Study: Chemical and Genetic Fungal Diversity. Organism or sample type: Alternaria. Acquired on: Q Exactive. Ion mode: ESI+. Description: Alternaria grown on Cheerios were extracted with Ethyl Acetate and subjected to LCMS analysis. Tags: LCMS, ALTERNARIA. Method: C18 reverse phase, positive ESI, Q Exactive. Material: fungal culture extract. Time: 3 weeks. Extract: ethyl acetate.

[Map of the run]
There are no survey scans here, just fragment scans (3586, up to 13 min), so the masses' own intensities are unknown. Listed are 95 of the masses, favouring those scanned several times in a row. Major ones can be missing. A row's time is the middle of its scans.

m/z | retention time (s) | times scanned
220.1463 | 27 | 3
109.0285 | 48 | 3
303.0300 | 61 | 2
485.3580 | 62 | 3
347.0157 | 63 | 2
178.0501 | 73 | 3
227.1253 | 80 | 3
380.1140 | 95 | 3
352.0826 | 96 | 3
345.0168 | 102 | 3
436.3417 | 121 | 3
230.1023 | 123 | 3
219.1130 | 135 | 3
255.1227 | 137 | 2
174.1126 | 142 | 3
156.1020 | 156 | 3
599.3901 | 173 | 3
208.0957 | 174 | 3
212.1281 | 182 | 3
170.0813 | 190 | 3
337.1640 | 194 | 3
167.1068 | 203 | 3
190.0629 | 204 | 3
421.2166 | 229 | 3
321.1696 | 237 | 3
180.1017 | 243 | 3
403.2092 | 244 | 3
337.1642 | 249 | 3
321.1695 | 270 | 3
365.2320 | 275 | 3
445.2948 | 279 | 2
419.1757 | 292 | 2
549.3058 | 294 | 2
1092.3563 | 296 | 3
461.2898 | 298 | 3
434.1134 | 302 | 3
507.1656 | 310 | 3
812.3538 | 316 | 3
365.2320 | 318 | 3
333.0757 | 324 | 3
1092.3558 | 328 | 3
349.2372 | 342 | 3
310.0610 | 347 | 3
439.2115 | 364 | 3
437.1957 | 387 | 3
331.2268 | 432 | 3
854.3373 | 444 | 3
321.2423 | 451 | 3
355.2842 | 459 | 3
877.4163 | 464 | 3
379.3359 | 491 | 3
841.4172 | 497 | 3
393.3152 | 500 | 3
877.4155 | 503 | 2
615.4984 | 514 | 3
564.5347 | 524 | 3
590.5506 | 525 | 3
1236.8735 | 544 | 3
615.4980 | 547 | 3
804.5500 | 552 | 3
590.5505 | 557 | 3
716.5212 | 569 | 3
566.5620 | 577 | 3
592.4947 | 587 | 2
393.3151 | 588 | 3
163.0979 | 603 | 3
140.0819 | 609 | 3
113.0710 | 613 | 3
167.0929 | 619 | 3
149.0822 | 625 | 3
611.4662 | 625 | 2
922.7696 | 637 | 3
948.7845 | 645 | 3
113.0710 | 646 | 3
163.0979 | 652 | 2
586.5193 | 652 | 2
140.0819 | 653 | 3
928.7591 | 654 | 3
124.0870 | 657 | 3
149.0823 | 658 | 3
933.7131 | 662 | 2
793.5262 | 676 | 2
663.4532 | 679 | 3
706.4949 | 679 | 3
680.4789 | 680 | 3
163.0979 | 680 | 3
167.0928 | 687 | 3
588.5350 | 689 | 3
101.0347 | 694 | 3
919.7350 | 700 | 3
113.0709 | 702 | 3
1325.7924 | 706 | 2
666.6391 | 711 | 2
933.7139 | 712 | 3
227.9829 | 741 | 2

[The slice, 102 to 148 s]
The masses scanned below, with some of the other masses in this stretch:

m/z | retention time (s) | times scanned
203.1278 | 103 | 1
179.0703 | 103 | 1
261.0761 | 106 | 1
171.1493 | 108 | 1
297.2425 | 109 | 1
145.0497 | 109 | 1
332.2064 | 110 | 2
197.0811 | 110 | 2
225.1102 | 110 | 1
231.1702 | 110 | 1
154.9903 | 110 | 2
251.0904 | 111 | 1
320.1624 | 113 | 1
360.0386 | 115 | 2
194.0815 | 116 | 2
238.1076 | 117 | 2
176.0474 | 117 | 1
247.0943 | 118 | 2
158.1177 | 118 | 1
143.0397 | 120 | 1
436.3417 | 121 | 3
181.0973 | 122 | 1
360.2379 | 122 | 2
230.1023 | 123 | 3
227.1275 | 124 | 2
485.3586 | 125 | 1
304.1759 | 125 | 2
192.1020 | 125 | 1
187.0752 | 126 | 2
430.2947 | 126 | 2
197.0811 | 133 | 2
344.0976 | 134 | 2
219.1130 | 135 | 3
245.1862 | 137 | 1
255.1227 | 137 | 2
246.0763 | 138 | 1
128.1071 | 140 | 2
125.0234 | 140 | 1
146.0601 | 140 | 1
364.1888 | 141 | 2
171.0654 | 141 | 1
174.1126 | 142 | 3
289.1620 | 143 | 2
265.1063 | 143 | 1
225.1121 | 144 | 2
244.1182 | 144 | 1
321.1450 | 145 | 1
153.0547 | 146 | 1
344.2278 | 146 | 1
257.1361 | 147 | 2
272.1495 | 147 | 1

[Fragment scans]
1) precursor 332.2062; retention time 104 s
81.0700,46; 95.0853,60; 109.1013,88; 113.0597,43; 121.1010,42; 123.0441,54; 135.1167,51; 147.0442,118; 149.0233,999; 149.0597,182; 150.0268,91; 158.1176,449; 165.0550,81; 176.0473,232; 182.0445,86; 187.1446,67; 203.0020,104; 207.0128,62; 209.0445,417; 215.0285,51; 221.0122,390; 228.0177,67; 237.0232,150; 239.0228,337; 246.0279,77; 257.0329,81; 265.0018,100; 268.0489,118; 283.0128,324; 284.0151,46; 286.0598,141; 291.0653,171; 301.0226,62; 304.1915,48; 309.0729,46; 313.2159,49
Reads as metal adduct ion. Confidence 0.53.

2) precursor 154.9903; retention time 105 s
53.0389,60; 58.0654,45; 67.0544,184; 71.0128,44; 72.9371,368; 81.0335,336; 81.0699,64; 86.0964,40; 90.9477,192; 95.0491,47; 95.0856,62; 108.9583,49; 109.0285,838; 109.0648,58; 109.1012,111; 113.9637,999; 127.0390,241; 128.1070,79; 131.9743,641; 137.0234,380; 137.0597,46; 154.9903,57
Probably not a sample metabolite as such: iron adduct ion, FeC4H7N2O+. Confidence 0.93.

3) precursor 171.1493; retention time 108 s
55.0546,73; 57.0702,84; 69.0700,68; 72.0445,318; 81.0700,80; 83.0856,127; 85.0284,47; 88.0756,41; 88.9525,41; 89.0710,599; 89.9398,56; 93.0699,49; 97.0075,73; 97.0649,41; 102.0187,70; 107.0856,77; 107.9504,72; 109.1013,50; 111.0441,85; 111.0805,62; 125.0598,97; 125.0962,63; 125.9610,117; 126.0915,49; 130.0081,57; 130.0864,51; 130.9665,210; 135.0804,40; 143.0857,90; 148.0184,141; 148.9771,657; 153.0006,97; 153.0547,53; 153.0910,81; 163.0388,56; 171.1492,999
Tentative composition C9H19N2O+.

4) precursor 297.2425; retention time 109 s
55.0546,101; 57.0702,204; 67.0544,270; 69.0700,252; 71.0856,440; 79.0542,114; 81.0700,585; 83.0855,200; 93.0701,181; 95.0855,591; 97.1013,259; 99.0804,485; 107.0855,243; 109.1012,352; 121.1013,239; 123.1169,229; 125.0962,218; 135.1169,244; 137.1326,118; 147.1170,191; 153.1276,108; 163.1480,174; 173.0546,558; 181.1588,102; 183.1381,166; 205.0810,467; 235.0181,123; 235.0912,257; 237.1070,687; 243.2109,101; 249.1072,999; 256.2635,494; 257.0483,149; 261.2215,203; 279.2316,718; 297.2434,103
Composition C18H33O3+; not identified further. Confidence 1.00.
Peak formulas, by exact mass: m/z 55.0546 C4H7+; m/z 57.0702 C4H9+; m/z 67.0544 C5H7+; m/z 69.0700 C5H9+; m/z 71.0856 C5H11+; m/z 79.0542 C6H7+; m/z 81.0700 C6H9+; m/z 83.0855 C6H11+; m/z 93.0701 C7H9+; m/z 95.0855 C7H11+; m/z 97.1013 C7H13+; m/z 99.0804 C6H11O+; m/z 107.0855 C8H11+; m/z 109.1012 C8H13+; m/z 121.1013 C9H13+; m/z 123.1169 C9H15+; m/z 125.0962 C8H13O+; m/z 135.1169 C10H15+; m/z 137.1326 C10H17+; m/z 147.1170 C11H15+; m/z 153.1276 C10H17O+; m/z 163.1480 C12H19+; m/z 181.1588 C12H21O+; m/z 183.1381 C11H19O2+; m/z 243.2109 C18H27+ (3 H2O lost); m/z 261.2215 C18H29O+ (2 H2O lost); m/z 279.2316 C18H31O2+ (H2O lost); m/z 297.2434 C18H33O3+ (precursor)

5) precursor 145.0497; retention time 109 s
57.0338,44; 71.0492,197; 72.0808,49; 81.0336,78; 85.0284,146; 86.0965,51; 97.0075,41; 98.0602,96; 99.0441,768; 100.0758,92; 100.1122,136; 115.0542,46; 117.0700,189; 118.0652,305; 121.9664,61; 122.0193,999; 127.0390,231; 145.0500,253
Composition C6H9O4+; not identified further.

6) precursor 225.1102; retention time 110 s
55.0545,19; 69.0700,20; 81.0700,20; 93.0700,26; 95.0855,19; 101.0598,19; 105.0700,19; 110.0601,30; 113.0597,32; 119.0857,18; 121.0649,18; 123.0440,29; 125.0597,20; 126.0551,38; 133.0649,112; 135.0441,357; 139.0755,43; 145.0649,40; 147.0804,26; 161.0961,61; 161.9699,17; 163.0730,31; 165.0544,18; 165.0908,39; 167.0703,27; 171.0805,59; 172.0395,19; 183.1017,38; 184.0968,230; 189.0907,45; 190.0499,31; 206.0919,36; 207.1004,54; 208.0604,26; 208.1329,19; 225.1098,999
Tentative composition C10H18NaO4+. A better scan would help confirm this.

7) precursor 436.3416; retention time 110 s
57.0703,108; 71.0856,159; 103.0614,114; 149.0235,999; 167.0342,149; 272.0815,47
Likely formula C26H42O4 ([M+NH4]+, ion C26H46NO4+). Confidence 0.81. Likely class: Benzene and substituted derivatives.
Possible structures for C26H42O4 [M+NH4]+ (probability): Dinonyl phthalate, CCCCCCCCCOC(=O)c1ccccc1C(=O)OCCCCCCCCC: 13%; Di(2,6-dimethyl-4-heptyl) phthalate, CC(C)CC(CC(C)C)OC(=O)c1ccccc1C(=O)OC(CC(C)C)CC(C)C: 4%; other: 83%
Peak formulas, by exact mass: m/z 57.0703 C4H9+; m/z 71.0856 C5H11+; m/z 149.0235 C8H5O3+; m/z 167.0342 C8H7O4+

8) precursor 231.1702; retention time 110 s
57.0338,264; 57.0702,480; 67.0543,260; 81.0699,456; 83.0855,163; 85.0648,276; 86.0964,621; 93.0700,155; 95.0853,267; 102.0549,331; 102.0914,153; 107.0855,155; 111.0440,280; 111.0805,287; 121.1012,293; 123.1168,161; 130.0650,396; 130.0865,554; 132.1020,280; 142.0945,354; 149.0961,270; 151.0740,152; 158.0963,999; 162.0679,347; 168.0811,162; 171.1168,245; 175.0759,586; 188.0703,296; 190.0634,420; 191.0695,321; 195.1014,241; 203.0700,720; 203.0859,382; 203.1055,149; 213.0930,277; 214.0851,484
Tentative composition C11H23N2O3+. A better scan would help confirm this.

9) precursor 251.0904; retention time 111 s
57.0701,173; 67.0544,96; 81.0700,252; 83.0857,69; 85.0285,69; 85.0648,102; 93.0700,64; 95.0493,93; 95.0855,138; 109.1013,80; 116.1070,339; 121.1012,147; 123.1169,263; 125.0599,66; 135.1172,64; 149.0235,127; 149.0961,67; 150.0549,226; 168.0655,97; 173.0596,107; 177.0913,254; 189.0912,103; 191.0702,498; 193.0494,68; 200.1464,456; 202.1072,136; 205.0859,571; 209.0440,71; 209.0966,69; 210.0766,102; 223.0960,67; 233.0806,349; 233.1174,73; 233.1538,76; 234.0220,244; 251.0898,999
Neutral losses: H2O to 233.0806, CH2O2 to 205.0859, C2H4O2 to 191.0702, C2H2O3 to 177.0913. By mass alone: 149.0961 C10H13O+, 125.0599 C7H9O2+, 123.1169 C9H15+, 121.1012 C9H13+, 116.1070 C6H14NO+, 109.1013 C8H13+, 95.0855 C7H11+, 95.0493 C6H7O+, 93.0700 C7H9+, 85.0648 C5H9O+, 85.0285 C4H5O2+, 83.0857 C6H11+, 81.0700 C6H9+, 67.0544 C5H7+, 57.0701 C4H9+. No formula scored well. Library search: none.

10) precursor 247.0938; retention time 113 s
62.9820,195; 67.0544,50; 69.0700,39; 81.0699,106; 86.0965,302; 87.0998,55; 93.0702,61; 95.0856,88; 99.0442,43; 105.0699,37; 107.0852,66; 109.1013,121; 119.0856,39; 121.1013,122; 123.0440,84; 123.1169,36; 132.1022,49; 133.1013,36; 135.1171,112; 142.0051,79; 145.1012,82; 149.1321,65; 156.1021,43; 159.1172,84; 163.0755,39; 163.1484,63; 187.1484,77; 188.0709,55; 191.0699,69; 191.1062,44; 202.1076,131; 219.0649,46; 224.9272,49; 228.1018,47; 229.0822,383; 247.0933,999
Neutral losses: H2O to 229.0822. By mass alone: 145.1012 C11H13+, 135.1171 C10H15+, 133.1013 C10H13+, 132.1022 C6H14NO2+, 123.1169 C9H15+, 123.0440 C7H7O2+, 121.1013 C9H13+, 119.0856 C9H11+, 109.1013 C8H13+, 107.0852 C8H11+, 105.0699 C8H9+, 99.0442 C5H7O2+, 95.0856 C7H11+, 93.0702 C7H9+, 86.0965 C5H12N+, 81.0699 C6H9+, 69.0700 C5H9+, 67.0544 C5H7+. Often a marker: 86.0965 (leucine or isoleucine immonium); isomers are possible. No formula scored well. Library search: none.

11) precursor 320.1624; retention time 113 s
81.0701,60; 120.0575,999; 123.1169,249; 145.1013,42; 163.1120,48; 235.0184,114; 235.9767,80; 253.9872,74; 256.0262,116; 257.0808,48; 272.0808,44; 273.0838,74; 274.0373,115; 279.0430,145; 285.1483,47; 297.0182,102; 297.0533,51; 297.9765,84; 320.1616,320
By mass alone: 123.1169 C9H15+, 81.0701 C6H9+. No formula scored well. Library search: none.

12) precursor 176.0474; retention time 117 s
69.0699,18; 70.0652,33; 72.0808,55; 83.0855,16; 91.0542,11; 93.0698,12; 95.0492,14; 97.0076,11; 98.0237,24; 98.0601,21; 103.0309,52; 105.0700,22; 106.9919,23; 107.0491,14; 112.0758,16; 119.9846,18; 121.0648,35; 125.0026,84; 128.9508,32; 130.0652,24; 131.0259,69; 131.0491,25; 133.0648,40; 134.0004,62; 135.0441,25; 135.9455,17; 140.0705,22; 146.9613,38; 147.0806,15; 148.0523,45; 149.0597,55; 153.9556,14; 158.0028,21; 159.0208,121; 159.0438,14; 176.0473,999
Neutral losses: NH3 to 159.0208, CO to 148.0523, C3H6 to 134.0004, CH3NO to 131.0259. By mass alone: 140.0705 C7H10NO2+, 112.0758 C6H10NO+, 107.0491 C7H7O+, 98.0601 C5H8NO+, 98.0237 C4H4NO2+, 95.0492 C6H7O+, 93.0698 C7H9+, 83.0855 C6H11+, 72.0808 C4H10N+, 70.0652 C4H8N+, 69.0699 C5H9+. Often a marker: 70.0652 (proline immonium); isomers are possible. Candidate ion formulas, none certain: C6H11NO3P+, score 0.38. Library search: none.

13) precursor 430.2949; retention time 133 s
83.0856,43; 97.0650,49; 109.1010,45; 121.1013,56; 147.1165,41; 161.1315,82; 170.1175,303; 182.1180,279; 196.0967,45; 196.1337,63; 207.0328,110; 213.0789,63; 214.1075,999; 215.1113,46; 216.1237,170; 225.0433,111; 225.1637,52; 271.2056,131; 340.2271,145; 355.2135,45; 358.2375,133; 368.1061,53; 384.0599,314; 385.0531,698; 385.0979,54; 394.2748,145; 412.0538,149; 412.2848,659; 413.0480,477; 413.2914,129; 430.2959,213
Tentatively CCC(C)c1c(O)c(C(=O)C2C3C(C)CC(C)CC3C=CC2C2(C)OC2C)c(O)n1C or a related isomer (C26H39NO4, [M+H]+). A better scan would help confirm this. Confidence 0.63.
Possible structures for C26H39NO4 [M+H]+ (probability): CCC(C)c1c(O)c(C(=O)C2C3C(C)CC(C)CC3C=CC2C2(C)OC2C)c(O)n1C: 25%; C=C(C(C)O)C1C=CC2CC(C)CC(C)C2C1C(O)=C1C(=O)C(C(C)CC)N(C)C1=O: 5%; CC1=CC2CC(C)CC(C)C2C(C(=O)C2=C(O)C(C(C)C)N(C)C2=O)C1C1(C)OC1C: 3%; other: 67%
Peak formulas, by exact mass: m/z 83.0856 C6H11+; m/z 97.0650 C6H9O+; m/z 109.1010 C8H13+; m/z 121.1013 C9H13+; m/z 147.1165 C11H15+; m/z 170.1175 C9H16NO2+; m/z 182.1180 C10H16NO2+; m/z 196.0967 C10H14NO3+; m/z 196.1337 C11H18NO2+; m/z 214.1075 C10H16NO4+; m/z 216.1237 C10H18NO4+; m/z 225.1637 C17H21+; m/z 271.2056 C19H27O+; m/z 340.2271 C22H30NO2+ (C4H10O2 lost); m/z 358.2375 C22H32NO3+ (C4H8O lost); m/z 394.2748 C26H36NO2+ (2 H2O lost); m/z 412.2848 C26H38NO3+ (H2O lost); m/z 413.2914 C26H39NO3+•; m/z 430.2959 C26H40NO4+ (precursor)

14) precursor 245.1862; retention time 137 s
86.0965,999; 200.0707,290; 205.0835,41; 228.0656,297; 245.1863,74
[M+H]+ of C12H24N2O3; probably Leucylleucine, CC(C)CC(N)C(=O)NC(CC(C)C)C(=O)O or a near isomer. Confidence 0.76. Likely class: Carboxylic acids and derivatives.
Possible structures for C12H24N2O3 [M+H]+ (probability): Leucylleucine, CC(C)CC(N)C(=O)NC(CC(C)C)C(=O)O: 6%; Isoleucylisoleucine, CCC(C)C(N)C(=O)NC(C(=O)O)C(C)CC: 4%; H-Leu-Ile-OH, CCC(C)C(NC(=O)C(N)CC(C)C)C(=O)O: 3%; other: 87%
Peak formulas, by exact mass: m/z 86.0965 C5H12N+; m/z 245.1863 C12H25N2O3+ (precursor)

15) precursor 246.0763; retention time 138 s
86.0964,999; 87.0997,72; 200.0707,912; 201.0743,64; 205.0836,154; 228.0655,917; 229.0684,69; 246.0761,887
Likely formula C13H11NO4 ([M+H]+, ion C13H12NO4+). Confidence 0.76.
Peak formulas, by exact mass: m/z 200.0707 C12H10NO2+ (CH2O2 lost); m/z 228.0655 C13H10NO3+ (H2O lost); m/z 246.0761 C13H12NO4+ (precursor)

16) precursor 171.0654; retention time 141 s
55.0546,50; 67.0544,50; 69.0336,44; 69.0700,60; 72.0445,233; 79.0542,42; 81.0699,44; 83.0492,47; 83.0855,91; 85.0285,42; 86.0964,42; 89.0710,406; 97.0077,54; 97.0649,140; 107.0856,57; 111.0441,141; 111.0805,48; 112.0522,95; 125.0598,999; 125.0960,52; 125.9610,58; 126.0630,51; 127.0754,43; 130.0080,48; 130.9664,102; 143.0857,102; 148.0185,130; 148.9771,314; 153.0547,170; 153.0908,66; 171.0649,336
Likely formula C8H10O4 ([M+H]+, ion C8H11O4+). Confidence 0.99.
Possible structures for C8H10O4 [M+H]+ (probability): Penicillic acid, C=C(C)C(=O)C(=CC(=O)O)OC: 15%; 5-hydroxy-4-methoxy-5-prop-1-en-2-ylfuran-2-one, C=C(C)C1(O)OC(=O)C=C1OC: 6%; other: 79%
Peak formulas, by exact mass: m/z 55.0546 C4H7+; m/z 67.0544 C5H7+; m/z 69.0336 C4H5O+; m/z 69.0700 C5H9+; m/z 79.0542 C6H7+ (C2H4O4 lost); m/z 81.0699 C6H9+ (C2H2O4 lost); m/z 83.0492 C5H7O+ (C3H4O3 lost); m/z 83.0855 C6H11+ (C2O4 lost); m/z 85.0285 C4H5O2+ (C4H6O2 lost); m/z 97.0649 C6H9O+ (C2H2O3 lost); m/z 111.0441 C6H7O2+ (C2H4O2 lost); m/z 125.0598 C7H9O2+ (CH2O2 lost); m/z 127.0754 C7H11O2+ (CO2 lost); m/z 153.0547 C8H9O3+ (H2O lost); m/z 171.0649 C8H11O4+ (precursor)

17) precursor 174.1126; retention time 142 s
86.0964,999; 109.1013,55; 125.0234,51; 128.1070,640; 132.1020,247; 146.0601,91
Neutral formula C8H15NO3 ([M+H]+); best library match N-acetyl-l-leucine, SMILES CC(=O)NC(CC(C)C)C(=O)O. The spectrum does not separate it from N-Acetyl-D-allo-isoleucine (CCC(C)C(NC(C)=O)C(=O)O). Belongs to Organic acids and derivatives / Carboxylic acids and derivatives.
Peak formulas, by exact mass: m/z 86.0964 C5H12N+ (C3H4O3 lost); m/z 128.1070 C7H14NO+ (CH2O2 lost); m/z 132.1020 C6H14NO2+ (C2H2O lost)

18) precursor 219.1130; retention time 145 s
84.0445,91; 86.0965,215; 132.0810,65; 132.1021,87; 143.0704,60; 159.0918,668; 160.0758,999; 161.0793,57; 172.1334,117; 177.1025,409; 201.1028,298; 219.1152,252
Level 3: related to the [M+H]+ ion of C5:0 Serotonin, CCCCC(=O)NCCc1c[nH]c2ccc(O)cc12, with -C3H6 (-42.0470 Da). That gives C12H14N2O2 ([M+H]+). The scaffold is a hypothesis.
Peak formulas, by exact mass: m/z 132.0810 C9H10N+ (C3H5NO2 lost); m/z 159.0918 C10H11N2+ (C2H4O2 lost); m/z 160.0758 C10H10NO+ (C2H5NO lost); m/z 177.1025 C10H13N2O+ (C2H2O lost); m/z 201.1028 C12H13N2O+ (H2O lost); m/z 219.1152 C12H15N2O2+ (precursor)

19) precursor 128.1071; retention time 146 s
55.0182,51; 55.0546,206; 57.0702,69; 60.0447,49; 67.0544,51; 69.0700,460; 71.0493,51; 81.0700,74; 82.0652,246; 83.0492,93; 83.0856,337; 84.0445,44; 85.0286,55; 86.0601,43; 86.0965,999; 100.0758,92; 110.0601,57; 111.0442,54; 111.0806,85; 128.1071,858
Composition C7H14NO+; not identified further. Confidence 1.00.
Possible structures (probability): 3-Amino-5-methylhexanoic acid, CC(C)CC(N)CC(=O)O as [M+H-H2O]+: 24%; 4-butylazetidin-2-one, CCCCC1CC(=O)N1 as [M+H]+: 5%; 3-Amino-4-methylhexanoic acid, CCC(C)C(N)CC(=O)O as [M+H-H2O]+: 4%; 4-(2-methylpropyl)azetidin-2-one, CC(C)CC1CC(=O)N1 as [M+H]+: 3%; other: 64%
Peak formulas, by exact mass: m/z 55.0182 C3H3O+ (C4H11N lost); m/z 55.0546 C4H7+ (C3H7NO lost); m/z 57.0702 C4H9+ (C3H5NO lost); m/z 60.0447 C2H6NO+ (C5H8 lost); m/z 67.0544 C5H7+ (C2H7NO lost); m/z 69.0700 C5H9+ (C2H5NO lost); m/z 71.0493 C4H7O+ (C3H7N lost); m/z 81.0700 C6H9+ (CH5NO lost); m/z 82.0652 C5H8N+ (C2H6O lost); m/z 83.0492 C5H7O+ (C2H7N lost); m/z 83.0856 C6H11+ (CH3NO lost); m/z 84.0445 C4H6NO+ (C3H8 lost); m/z 86.0601 C4H8NO+ (C3H6 lost); m/z 86.0965 C5H12N+ (C2H2O lost); m/z 100.0758 C5H10NO+ (C2H4 lost); m/z 111.0806 C7H11O+ (NH3 lost); m/z 128.1071 C7H14NO+ (precursor)

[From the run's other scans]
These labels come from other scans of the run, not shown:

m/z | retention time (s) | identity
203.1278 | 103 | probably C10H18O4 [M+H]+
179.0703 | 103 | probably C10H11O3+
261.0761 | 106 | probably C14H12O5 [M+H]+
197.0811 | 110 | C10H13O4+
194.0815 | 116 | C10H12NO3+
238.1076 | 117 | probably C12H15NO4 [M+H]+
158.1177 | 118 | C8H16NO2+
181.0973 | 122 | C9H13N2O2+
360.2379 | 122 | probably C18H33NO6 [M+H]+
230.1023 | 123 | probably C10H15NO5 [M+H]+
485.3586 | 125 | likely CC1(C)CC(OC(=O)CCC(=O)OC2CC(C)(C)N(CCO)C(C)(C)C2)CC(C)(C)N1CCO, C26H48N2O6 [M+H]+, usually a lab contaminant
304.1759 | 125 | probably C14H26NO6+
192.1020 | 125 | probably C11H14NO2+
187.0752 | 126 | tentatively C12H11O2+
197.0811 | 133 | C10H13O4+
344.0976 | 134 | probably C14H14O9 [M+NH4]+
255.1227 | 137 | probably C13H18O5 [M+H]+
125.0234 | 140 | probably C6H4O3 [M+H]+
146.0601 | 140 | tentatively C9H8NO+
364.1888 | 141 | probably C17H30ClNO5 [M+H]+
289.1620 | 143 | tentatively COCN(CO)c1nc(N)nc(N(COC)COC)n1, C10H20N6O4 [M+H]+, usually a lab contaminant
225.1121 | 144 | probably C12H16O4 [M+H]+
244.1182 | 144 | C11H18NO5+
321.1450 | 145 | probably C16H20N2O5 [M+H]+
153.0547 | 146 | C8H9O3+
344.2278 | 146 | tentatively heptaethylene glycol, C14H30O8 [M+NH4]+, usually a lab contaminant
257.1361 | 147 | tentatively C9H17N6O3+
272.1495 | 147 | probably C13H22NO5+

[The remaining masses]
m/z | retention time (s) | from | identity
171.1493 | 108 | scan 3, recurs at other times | tentatively C9H19N2O+ (perhaps background, or a peak's tail)
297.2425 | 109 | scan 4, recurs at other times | C18H33O3+ (perhaps background, or a peak's tail)
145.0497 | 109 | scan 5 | probably C6H9O4+
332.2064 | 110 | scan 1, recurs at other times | probably a metal adduct ion (perhaps background, or a peak's tail)
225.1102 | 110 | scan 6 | tentatively C10H18NaO4+
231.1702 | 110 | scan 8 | tentatively C11H23N2O3+
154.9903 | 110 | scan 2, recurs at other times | probably an iron adduct ion (perhaps background, or a peak's tail)
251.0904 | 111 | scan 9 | unknown
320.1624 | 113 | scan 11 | unknown
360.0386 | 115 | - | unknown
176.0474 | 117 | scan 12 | unknown
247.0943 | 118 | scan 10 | unknown
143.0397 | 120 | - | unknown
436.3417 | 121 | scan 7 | probably C26H42O4 [M+NH4]+
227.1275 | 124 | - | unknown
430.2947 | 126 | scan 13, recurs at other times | tentatively CCC(C)c1c(O)c(C(=O)C2C3C(C)CC(C)CC3C=CC2C2(C)OC2C)c(O)n1C or an isomer, C26H39NO4 [M+H]+ (perhaps background, or a peak's tail)
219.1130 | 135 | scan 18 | probably C12H14N2O2 [M+H]+
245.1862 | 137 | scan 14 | likely Leucylleucine or an isomer, C12H24N2O3 [M+H]+
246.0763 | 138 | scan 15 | probably C13H11NO4 [M+H]+
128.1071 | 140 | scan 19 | C7H14NO+
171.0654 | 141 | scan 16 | probably C8H10O4 [M+H]+
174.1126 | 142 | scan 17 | putatively N-acetyl-l-leucine or an isomer, C8H15NO3 [M+H]+
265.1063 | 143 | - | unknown